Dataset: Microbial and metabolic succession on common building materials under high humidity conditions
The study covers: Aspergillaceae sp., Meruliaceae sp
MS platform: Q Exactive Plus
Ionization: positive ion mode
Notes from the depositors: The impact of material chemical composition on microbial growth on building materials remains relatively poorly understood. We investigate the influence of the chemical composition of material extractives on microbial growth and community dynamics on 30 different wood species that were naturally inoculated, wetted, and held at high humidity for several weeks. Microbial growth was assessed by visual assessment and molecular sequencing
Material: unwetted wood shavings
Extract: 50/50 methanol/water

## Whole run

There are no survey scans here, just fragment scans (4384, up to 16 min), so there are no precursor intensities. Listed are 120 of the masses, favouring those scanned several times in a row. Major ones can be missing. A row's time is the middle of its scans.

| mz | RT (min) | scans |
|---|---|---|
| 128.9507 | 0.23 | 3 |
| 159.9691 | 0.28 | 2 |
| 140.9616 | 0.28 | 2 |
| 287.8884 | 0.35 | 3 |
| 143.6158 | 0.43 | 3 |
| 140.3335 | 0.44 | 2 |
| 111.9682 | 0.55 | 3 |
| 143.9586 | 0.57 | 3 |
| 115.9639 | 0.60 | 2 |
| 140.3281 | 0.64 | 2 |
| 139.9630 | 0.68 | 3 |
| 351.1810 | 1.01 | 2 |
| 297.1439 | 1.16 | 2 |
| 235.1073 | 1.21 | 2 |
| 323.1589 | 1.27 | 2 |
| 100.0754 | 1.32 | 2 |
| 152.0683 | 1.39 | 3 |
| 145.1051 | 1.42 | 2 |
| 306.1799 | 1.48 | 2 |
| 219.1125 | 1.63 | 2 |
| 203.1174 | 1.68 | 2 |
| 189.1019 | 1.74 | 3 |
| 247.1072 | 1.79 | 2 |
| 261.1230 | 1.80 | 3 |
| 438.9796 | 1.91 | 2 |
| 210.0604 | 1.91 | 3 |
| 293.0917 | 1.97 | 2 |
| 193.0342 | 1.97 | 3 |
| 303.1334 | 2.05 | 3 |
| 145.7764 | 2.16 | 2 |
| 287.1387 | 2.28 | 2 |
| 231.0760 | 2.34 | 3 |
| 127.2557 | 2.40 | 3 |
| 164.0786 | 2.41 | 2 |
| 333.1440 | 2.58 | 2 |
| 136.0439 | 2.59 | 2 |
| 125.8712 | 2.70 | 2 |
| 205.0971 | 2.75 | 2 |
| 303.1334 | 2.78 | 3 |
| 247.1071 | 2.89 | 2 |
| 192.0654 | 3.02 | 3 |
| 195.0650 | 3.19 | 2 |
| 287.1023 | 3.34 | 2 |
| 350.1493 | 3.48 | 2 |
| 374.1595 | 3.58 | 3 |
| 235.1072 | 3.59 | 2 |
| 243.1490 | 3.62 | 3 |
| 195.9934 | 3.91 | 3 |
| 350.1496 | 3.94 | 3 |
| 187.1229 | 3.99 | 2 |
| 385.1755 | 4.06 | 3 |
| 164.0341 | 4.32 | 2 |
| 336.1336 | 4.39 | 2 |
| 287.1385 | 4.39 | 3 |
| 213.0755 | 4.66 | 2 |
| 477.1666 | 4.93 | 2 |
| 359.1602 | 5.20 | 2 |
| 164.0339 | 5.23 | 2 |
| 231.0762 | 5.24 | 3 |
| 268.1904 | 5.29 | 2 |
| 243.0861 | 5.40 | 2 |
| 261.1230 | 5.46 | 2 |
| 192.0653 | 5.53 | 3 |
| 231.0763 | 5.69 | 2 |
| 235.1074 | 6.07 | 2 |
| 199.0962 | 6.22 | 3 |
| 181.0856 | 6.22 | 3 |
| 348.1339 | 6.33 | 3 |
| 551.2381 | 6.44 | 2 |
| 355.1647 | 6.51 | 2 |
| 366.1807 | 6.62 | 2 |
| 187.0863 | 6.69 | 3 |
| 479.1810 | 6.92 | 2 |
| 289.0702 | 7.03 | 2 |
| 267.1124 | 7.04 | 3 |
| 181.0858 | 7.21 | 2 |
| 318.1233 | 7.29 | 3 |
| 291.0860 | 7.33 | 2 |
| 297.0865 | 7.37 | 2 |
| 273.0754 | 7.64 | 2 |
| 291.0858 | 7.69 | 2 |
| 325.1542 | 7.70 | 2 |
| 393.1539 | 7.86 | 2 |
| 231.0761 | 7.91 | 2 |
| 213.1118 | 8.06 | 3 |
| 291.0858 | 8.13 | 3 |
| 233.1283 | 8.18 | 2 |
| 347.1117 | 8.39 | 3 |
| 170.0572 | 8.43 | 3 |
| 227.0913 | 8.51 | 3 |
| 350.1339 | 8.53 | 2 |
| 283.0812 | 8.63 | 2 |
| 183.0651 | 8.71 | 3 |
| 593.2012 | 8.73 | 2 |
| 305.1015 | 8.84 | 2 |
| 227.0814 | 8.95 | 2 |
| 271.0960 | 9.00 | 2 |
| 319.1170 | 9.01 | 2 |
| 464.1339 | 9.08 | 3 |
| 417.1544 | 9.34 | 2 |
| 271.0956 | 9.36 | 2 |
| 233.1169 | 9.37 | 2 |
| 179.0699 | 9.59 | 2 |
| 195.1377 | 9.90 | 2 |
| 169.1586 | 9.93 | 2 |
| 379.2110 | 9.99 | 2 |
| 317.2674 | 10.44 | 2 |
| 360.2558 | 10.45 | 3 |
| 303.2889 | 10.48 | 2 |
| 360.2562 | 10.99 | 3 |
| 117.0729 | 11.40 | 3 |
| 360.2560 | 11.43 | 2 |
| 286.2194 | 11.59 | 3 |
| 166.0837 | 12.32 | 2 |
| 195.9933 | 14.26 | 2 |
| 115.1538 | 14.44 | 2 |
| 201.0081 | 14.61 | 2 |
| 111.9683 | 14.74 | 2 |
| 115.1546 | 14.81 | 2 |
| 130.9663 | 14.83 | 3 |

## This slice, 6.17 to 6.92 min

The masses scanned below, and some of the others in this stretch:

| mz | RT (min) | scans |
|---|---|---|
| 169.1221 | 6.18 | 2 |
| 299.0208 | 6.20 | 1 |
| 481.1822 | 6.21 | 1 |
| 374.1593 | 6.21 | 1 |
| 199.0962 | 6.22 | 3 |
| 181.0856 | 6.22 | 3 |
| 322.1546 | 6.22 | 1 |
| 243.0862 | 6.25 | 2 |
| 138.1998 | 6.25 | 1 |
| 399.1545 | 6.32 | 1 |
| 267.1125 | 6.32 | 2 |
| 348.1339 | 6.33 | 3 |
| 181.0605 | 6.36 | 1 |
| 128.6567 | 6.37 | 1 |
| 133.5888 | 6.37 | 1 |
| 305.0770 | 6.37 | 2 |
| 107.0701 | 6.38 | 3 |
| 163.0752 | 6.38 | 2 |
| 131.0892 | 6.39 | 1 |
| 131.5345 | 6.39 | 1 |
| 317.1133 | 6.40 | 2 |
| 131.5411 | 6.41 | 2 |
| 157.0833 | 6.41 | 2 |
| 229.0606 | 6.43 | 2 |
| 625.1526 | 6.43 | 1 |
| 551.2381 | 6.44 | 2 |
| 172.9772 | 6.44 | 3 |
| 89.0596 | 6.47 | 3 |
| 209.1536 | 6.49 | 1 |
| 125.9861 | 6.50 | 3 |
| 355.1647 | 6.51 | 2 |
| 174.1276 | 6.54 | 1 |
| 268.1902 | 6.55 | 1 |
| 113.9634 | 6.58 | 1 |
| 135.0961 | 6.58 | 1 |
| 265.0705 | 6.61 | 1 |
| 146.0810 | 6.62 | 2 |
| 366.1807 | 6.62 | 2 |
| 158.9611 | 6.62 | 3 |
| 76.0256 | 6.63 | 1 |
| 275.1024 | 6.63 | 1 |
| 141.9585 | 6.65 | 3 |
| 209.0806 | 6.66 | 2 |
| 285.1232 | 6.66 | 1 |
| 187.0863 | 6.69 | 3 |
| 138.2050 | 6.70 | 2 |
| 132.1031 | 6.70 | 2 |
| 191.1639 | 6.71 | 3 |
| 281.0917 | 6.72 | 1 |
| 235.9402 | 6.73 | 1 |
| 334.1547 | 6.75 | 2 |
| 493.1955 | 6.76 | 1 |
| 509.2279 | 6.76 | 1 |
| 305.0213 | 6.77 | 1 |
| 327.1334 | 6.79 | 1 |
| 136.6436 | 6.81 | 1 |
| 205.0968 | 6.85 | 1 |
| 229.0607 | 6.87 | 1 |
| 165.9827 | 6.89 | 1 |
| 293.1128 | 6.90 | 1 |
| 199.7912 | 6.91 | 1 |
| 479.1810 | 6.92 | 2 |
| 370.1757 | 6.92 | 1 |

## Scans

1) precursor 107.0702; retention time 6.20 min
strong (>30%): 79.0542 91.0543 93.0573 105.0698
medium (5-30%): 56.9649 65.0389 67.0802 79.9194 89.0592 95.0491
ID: Ion formula C4H11O3+; adduct and structure open. Much of the strong signal is not assigned to this ion.

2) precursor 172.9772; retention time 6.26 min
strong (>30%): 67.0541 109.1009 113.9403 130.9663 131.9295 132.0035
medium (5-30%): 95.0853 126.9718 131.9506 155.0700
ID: Probably not a sample metabolite as such: iron adduct ion, FeC4H7NO3+.

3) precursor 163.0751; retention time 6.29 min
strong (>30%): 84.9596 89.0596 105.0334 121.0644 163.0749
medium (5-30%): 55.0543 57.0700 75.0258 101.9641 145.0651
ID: Ion C10H11O2+, likely [M+H]+ of C10H10O2; structure open.

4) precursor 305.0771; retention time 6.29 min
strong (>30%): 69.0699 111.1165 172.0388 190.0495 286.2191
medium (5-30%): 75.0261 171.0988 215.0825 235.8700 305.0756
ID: Ion formula probably C14H13N2O6+. This spectrum alone may not be enough to confirm it.

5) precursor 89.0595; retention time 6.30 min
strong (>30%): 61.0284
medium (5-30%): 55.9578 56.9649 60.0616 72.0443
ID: [M+H]+ of C4H8O2; a weak lead is Ethyl acetate, CCOC(C)=O or something close to it.
Chance of each structure for C4H8O2 [M+H]+: 40% Ethyl acetate, CCOC(C)=O | 60% not listed
Fragment ions: m/z 61.0284 C2H5O2+

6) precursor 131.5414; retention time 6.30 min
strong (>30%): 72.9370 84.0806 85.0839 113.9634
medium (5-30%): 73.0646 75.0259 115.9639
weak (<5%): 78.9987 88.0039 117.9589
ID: Unknown.

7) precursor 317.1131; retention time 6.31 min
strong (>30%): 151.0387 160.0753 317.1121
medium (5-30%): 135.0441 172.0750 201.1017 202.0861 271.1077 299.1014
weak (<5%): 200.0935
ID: Best formula C16H16N2O5 as [M+H]+; not identified further.
Fragment ions: m/z 135.0441 C8H7O2+ | m/z 151.0387 C8H7O3+ | m/z 160.0753 C10H10NO+ | m/z 172.0750 C11H10NO+ | m/z 201.1017 C12H13N2O+ | m/z 202.0861 C12H12NO2+ | m/z 271.1077 C15H15N2O3+ | m/z 299.1014 C16H15N2O4+ | m/z 317.1121 C16H17N2O5+ (precursor)

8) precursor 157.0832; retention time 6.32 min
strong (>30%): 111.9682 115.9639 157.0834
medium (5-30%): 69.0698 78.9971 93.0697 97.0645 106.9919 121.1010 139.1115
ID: Ion formula probably C6H14NaO3+. Another ion of the same compound would help confirm this. Much of the strong signal is not assigned to this ion.

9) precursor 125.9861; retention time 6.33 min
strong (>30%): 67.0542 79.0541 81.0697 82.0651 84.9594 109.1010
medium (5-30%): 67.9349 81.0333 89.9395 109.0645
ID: Unknown.

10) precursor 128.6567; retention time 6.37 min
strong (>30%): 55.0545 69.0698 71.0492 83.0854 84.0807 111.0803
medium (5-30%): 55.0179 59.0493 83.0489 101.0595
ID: Not annotated.

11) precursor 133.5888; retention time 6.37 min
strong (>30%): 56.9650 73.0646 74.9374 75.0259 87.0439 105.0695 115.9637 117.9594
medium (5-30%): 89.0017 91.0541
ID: Unknown.

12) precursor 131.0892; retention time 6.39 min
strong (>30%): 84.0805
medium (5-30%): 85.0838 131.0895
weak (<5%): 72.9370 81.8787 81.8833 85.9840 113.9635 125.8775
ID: Ion C6H12NO2+, likely [M+H]+ of C6H11NO2; structure open. What was isolated is the M+1 isotope of that ion.

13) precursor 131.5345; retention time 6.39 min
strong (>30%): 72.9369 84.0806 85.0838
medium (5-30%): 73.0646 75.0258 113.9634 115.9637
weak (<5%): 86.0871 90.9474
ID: Unassigned.

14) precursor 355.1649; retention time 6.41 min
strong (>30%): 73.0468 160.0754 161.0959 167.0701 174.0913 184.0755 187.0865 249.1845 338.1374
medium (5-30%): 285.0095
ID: Precursor ion composition C20H23N2O4+; no structure assigned.
Fragment ions: m/z 160.0754 C10H10NO+ | m/z 161.0959 C11H13O+ | m/z 167.0701 C9H11O3+ | m/z 174.0913 C11H12NO+ | m/z 184.0755 C12H10NO+ | m/z 187.0865 C11H11N2O+ | m/z 338.1374 C20H20NO4+

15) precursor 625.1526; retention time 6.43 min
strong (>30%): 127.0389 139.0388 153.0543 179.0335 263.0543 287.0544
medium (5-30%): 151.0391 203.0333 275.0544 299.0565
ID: By mass alone: 153.0543 C8H9O3+, 139.0388 C7H7O3+, 127.0389 C6H7O3+.

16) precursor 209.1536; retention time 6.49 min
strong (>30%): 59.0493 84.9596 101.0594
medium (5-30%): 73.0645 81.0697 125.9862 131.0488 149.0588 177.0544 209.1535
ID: Ion formula C13H21O2+; adduct and structure open.
Fragment ions: m/z 59.0493 C3H7O+ | m/z 73.0645 C4H9O+ | m/z 81.0697 C6H9+ | m/z 101.0594 C5H9O2+ | m/z 209.1535 C13H21O2+ (precursor)

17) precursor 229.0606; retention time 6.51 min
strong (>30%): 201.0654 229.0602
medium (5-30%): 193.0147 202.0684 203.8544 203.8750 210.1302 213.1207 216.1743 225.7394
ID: Ion formula probably C12H9N2O3+.
Fragment ions: m/z 201.0654 C11H9N2O2+ | m/z 229.0602 C12H9N2O3+ (precursor)

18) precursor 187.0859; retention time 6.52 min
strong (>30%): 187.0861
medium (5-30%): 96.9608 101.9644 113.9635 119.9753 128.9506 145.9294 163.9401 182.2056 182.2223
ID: Unknown.

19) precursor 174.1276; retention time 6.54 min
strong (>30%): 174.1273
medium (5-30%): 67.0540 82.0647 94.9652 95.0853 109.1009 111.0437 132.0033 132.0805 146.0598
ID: Ion formula probably C12H16N+.

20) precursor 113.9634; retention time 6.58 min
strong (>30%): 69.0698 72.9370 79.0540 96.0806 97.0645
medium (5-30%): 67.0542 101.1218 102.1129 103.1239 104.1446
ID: Unknown.

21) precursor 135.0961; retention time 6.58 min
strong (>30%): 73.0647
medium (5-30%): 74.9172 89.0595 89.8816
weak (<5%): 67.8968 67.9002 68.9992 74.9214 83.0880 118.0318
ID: Not annotated.

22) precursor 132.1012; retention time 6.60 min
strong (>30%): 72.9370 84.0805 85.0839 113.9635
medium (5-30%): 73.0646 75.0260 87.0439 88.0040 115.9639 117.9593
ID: Ion formula probably C6H14NO2+. This spectrum alone may not be enough to confirm it. Much of the strong signal is not assigned to this ion.

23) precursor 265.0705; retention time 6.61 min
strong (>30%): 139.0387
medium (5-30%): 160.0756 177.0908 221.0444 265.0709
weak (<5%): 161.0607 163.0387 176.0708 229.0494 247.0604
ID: Ion C13H13O6+, likely [M+H]+ of C13H12O6; structure open.
Fragment ions: m/z 139.0387 C7H7O3+ | m/z 177.0908 C11H13O2+ | m/z 221.0444 C11H9O5+ | m/z 265.0709 C13H13O6+ (precursor)

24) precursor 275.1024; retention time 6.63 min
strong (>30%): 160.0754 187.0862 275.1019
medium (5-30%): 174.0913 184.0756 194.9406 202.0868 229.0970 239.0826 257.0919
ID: Ion formula probably C14H15N2O4+.
Chance of each structure for C14H14N2O4 [M+H]+: 11% CC(=O)NC(Cc1c[nH]c2ccccc(=O)c12)C(=O)O | 89% not listed
Fragment ions: m/z 160.0754 C10H10NO+ | m/z 174.0913 C11H12NO+ | m/z 184.0756 C12H10NO+ | m/z 187.0862 C11H11N2O+ | m/z 202.0868 C12H12NO2+ | m/z 229.0970 C13H13N2O2+ | m/z 257.0919 C14H13N2O3+ | m/z 275.1019 C14H15N2O4+ (precursor)

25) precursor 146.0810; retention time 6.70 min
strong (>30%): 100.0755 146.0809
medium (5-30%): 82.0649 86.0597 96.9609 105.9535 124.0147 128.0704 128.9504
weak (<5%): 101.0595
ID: Ion C6H12NO3+, likely [M+H]+ of C6H11NO3; structure open. Likely class: Carboxylic acids and derivatives.
Chance of each structure for C6H11NO3 [M+H]+: 7% CN1CC(O)CC1C(=O)O | 6% O=C(O)C1CCC(O)CN1 | 87% not listed
Fragment ions: m/z 82.0649 C5H8N+ | m/z 86.0597 C4H8NO+ | m/z 100.0755 C5H10NO+ | m/z 101.0595 C5H9O2+ | m/z 128.0704 C6H10NO2+ | m/z 146.0809 C6H12NO3+ (precursor)

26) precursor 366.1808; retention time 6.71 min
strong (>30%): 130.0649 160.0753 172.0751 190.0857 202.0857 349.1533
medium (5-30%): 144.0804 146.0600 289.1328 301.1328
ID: [M+H]+ of C21H23N3O3; a weak lead is NCCc1c(C(c2c[nH]c3ccccc23)C(O)CO)[nH]c2ccc(O)cc12 or something close to it. Likely class: Indoles and derivatives.
Chance of each structure for C21H23N3O3 [M+H]+: 15% NCCc1c(C(c2c[nH]c3ccccc23)C(O)CO)[nH]c2ccc(O)cc12 | 85% not listed
Fragment ions: m/z 130.0649 C9H8N+ | m/z 144.0804 C10H10N+ | m/z 146.0600 C9H8NO+ | m/z 160.0753 C10H10NO+ | m/z 172.0751 C11H10NO+ | m/z 190.0857 C11H12NO2+ | m/z 202.0857 C12H12NO2+ | m/z 289.1328 C19H17N2O+ | m/z 301.1328 C20H17N2O+ | m/z 349.1533 C21H21N2O3+

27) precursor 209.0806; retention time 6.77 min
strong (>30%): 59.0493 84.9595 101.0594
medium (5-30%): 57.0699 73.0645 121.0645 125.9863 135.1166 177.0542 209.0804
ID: Ion formula C11H13O4+; adduct and structure open.
Fragment ions: m/z 57.0699 C4H9+ | m/z 59.0493 C3H7O+ | m/z 73.0645 C4H9O+ | m/z 101.0594 C5H9O2+ | m/z 121.0645 C8H9O+ | m/z 177.0542 C10H9O3+ | m/z 209.0804 C11H13O4+ (precursor)

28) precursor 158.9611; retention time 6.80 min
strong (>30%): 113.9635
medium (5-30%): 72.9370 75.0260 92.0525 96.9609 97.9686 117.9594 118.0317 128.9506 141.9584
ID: Likely inorganic or metal-containing ion.

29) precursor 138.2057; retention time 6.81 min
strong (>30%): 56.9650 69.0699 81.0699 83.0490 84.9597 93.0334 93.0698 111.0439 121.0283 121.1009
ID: No confident match or formula.

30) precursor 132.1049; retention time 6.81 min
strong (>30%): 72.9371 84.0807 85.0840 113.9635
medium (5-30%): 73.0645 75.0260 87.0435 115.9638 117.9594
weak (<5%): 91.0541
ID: Not annotated.

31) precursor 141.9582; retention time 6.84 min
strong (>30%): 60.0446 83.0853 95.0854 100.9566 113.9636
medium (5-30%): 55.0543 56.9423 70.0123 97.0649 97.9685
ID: Probably not a sample metabolite as such: iron adduct ion, FeC3H4NO2+.

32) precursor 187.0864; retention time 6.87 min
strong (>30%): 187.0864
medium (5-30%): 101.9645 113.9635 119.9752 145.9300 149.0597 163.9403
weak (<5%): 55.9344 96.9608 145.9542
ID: Ion formula C11H11N2O+; adduct and structure open. Another ion of the same compound would help confirm this.

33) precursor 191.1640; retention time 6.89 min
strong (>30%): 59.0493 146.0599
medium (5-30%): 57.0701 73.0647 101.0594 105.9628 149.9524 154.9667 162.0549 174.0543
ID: Ion C10H23O3+, likely [M+H]+ of C10H22O3; structure open. Likely class: Organooxygen compounds.
Chance of each structure for C10H22O3 [M+H]+: 18% 1-(1-butoxypropan-2-yloxy)propan-2-ol, CCCCOCC(C)OCC(C)O | 5% 2-(2-butoxypropoxy)propan-1-ol, CCCCOC(C)COC(C)CO | 77% not listed
Fragment ions: m/z 57.0701 C4H9+ | m/z 59.0493 C3H7O+ | m/z 73.0647 C4H9O+ | m/z 101.0594 C5H9O2+

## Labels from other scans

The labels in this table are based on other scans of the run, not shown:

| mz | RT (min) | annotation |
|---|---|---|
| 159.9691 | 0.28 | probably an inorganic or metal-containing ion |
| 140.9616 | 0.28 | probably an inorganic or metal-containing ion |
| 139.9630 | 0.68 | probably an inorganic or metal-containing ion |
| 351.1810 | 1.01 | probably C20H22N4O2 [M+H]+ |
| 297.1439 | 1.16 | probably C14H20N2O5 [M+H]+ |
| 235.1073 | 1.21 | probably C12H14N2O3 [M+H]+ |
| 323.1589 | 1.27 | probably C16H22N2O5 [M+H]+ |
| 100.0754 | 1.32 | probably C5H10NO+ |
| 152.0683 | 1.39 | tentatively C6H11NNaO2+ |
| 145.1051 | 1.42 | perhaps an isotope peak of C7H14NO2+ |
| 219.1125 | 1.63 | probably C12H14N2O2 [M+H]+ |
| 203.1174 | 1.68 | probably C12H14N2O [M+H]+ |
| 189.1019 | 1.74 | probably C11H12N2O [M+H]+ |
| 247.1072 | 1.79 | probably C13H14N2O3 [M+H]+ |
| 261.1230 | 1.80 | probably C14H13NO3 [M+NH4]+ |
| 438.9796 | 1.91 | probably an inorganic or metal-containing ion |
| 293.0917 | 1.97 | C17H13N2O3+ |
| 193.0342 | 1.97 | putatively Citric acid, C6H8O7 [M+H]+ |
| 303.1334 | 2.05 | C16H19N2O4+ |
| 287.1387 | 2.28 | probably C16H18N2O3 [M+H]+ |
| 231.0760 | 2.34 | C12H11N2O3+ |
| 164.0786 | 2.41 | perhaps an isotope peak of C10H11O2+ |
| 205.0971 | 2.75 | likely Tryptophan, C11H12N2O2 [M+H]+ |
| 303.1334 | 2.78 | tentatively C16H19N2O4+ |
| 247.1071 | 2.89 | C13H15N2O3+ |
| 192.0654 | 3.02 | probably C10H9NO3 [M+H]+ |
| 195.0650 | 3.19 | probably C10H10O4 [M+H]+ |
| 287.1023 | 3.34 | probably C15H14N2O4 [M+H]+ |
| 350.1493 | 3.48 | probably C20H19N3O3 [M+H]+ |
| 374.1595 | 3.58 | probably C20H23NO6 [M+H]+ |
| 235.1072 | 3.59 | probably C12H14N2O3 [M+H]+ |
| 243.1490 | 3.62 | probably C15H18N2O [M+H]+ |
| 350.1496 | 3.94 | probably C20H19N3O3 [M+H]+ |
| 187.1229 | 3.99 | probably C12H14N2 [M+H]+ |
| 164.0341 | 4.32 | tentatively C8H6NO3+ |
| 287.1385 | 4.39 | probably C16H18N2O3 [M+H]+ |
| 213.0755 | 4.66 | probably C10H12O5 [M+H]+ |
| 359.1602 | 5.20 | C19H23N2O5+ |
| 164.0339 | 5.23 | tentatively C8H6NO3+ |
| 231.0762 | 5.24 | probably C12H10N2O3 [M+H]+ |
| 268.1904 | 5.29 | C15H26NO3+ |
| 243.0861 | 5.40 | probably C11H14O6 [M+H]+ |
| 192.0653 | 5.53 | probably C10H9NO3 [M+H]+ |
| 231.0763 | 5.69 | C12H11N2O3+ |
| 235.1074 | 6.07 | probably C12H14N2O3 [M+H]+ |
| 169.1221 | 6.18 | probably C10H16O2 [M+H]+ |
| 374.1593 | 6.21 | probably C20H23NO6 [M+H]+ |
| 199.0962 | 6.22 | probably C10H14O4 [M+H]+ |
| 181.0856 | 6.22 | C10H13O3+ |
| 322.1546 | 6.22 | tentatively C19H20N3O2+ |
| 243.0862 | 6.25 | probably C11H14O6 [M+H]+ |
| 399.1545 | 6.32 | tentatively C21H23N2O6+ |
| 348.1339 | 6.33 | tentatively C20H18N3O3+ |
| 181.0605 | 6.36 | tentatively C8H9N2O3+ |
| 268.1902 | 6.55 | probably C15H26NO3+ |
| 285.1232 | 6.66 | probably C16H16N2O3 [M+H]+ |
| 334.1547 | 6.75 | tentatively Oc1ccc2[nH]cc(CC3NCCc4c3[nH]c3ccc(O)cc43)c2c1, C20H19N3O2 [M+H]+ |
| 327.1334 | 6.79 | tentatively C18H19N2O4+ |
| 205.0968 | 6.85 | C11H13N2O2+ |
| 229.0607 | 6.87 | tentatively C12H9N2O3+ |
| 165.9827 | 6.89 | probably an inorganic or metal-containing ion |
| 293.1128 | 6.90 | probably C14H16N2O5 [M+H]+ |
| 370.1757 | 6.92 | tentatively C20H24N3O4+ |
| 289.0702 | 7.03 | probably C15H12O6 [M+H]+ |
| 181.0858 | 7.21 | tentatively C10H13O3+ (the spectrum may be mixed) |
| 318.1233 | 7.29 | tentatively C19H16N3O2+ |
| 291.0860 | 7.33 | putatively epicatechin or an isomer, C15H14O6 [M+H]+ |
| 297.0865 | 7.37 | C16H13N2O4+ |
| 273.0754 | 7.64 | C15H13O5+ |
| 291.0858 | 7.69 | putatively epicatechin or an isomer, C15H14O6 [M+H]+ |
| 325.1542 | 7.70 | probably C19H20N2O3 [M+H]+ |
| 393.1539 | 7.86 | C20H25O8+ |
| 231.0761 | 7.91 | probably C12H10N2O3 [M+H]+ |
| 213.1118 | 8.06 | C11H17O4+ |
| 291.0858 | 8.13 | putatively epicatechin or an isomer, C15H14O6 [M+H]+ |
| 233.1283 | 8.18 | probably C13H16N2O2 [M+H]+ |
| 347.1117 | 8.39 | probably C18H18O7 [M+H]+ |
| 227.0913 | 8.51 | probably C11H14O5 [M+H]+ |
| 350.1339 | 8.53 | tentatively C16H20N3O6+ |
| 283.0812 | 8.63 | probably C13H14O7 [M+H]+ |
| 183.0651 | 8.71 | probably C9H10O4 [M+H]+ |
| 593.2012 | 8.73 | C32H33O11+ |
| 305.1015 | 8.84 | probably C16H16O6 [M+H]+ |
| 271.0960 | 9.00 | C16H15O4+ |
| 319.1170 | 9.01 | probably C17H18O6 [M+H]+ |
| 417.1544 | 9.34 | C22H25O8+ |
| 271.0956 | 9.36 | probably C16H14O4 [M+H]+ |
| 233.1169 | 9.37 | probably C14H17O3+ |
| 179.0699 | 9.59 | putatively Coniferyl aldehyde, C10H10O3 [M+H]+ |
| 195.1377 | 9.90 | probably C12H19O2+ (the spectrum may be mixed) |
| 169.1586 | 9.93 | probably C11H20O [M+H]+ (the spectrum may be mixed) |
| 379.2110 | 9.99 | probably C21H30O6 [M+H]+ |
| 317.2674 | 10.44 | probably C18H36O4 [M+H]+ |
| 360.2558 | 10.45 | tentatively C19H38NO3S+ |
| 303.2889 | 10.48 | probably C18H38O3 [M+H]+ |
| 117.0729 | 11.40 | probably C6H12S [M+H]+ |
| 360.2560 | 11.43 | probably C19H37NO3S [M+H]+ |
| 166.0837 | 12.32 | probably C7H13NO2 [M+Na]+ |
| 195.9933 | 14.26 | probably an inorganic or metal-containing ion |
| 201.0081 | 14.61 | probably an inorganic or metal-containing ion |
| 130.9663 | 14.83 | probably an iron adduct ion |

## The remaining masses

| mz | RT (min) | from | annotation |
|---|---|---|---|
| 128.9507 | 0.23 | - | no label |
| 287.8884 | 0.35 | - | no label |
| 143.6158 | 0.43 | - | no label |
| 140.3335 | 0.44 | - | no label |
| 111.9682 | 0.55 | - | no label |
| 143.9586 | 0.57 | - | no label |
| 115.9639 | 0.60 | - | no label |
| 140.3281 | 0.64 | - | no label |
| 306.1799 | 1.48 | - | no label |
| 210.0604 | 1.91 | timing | probably [M+NH4]+ of the molecule that gives 193.0342 (putatively Citric acid) |
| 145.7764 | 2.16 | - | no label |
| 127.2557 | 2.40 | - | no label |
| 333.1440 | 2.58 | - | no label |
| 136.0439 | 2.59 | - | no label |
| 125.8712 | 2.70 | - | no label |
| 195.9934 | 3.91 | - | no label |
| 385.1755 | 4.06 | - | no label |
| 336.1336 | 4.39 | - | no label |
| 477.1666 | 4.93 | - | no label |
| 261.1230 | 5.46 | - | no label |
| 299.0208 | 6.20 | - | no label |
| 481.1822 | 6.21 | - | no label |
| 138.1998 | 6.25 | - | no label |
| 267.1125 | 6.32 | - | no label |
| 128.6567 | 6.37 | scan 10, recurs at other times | no label (perhaps background, or a peak's tail) |
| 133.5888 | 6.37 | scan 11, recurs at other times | no label (perhaps background, or a peak's tail) |
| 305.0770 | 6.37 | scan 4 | tentatively C14H13N2O6+ |
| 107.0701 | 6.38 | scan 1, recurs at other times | probably C4H11O3+ (the spectrum may be mixed) (perhaps background, or a peak's tail) |
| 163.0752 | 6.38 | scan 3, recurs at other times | probably C10H10O2 [M+H]+ (perhaps background, or a peak's tail) |
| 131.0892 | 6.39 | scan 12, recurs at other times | perhaps an isotope peak of C6H12NO2+ (perhaps background, or a peak's tail) |
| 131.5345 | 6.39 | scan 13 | no label |
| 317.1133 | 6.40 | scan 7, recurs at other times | probably C16H16N2O5 [M+H]+ (perhaps background, or a peak's tail) |
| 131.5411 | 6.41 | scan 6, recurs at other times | no label (perhaps background, or a peak's tail) |
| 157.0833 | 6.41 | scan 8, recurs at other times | tentatively C6H14NaO3+ (the spectrum may be mixed) (perhaps background, or a peak's tail) |
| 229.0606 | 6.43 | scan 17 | tentatively C12H9N2O3+ |
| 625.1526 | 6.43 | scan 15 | no label |
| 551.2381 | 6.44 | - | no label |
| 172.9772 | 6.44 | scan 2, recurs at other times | probably an iron adduct ion (perhaps background, or a peak's tail) |
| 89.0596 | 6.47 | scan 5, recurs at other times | tentatively Ethyl acetate or an isomer, C4H8O2 [M+H]+, usually a lab contaminant (perhaps background, or a peak's tail) |
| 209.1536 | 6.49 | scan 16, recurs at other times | C13H21O2+ (perhaps background, or a peak's tail) |
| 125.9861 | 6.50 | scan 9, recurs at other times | no label (perhaps background, or a peak's tail) |
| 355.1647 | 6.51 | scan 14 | C20H23N2O4+ |
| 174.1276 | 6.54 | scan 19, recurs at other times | tentatively C12H16N+ (perhaps background, or a peak's tail) |
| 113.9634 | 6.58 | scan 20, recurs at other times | no label (perhaps background, or a peak's tail) |
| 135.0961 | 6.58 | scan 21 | no label |
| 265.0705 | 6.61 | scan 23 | probably C13H12O6 [M+H]+ |
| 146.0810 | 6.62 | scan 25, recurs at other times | probably C6H11NO3 [M+H]+ (perhaps background, or a peak's tail) |
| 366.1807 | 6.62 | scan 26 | tentatively NCCc1c(C(c2c[nH]c3ccccc23)C(O)CO)[nH]c2ccc(O)cc12 or an isomer, C21H23N3O3 [M+H]+ |
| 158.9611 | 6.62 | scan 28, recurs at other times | probably an inorganic or metal-containing ion (perhaps background, or a peak's tail) |
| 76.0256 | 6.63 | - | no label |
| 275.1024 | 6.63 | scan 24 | tentatively C14H15N2O4+ |
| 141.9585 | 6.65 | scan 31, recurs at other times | probably an iron adduct ion (perhaps background, or a peak's tail) |
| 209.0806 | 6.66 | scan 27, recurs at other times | C11H13O4+ (perhaps background, or a peak's tail) |
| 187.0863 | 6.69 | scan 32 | probably C11H11N2O+ |
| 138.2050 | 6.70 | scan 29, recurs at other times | no label (perhaps background, or a peak's tail) |
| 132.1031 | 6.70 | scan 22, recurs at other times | tentatively C6H14NO2+ (the spectrum may be mixed) (perhaps background, or a peak's tail) |
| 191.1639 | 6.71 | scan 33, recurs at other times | probably C10H22O3 [M+H]+ (perhaps background, or a peak's tail) |
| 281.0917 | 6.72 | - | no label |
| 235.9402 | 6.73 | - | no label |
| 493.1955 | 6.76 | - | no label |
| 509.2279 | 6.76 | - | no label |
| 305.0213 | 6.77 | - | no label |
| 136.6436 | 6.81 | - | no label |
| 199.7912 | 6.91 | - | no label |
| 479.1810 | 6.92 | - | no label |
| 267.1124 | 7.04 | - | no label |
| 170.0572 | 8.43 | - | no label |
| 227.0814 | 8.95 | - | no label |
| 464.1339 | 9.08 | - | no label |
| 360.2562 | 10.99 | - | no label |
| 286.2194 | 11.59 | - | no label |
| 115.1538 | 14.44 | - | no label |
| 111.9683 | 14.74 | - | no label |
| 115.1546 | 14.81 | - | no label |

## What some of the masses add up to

- At 1.97 min, 2 masses probably come from one molecule, putatively Citric acid (C6H8O7): 193.0342 [M+H]+ and 210.0604 [M+NH4]+.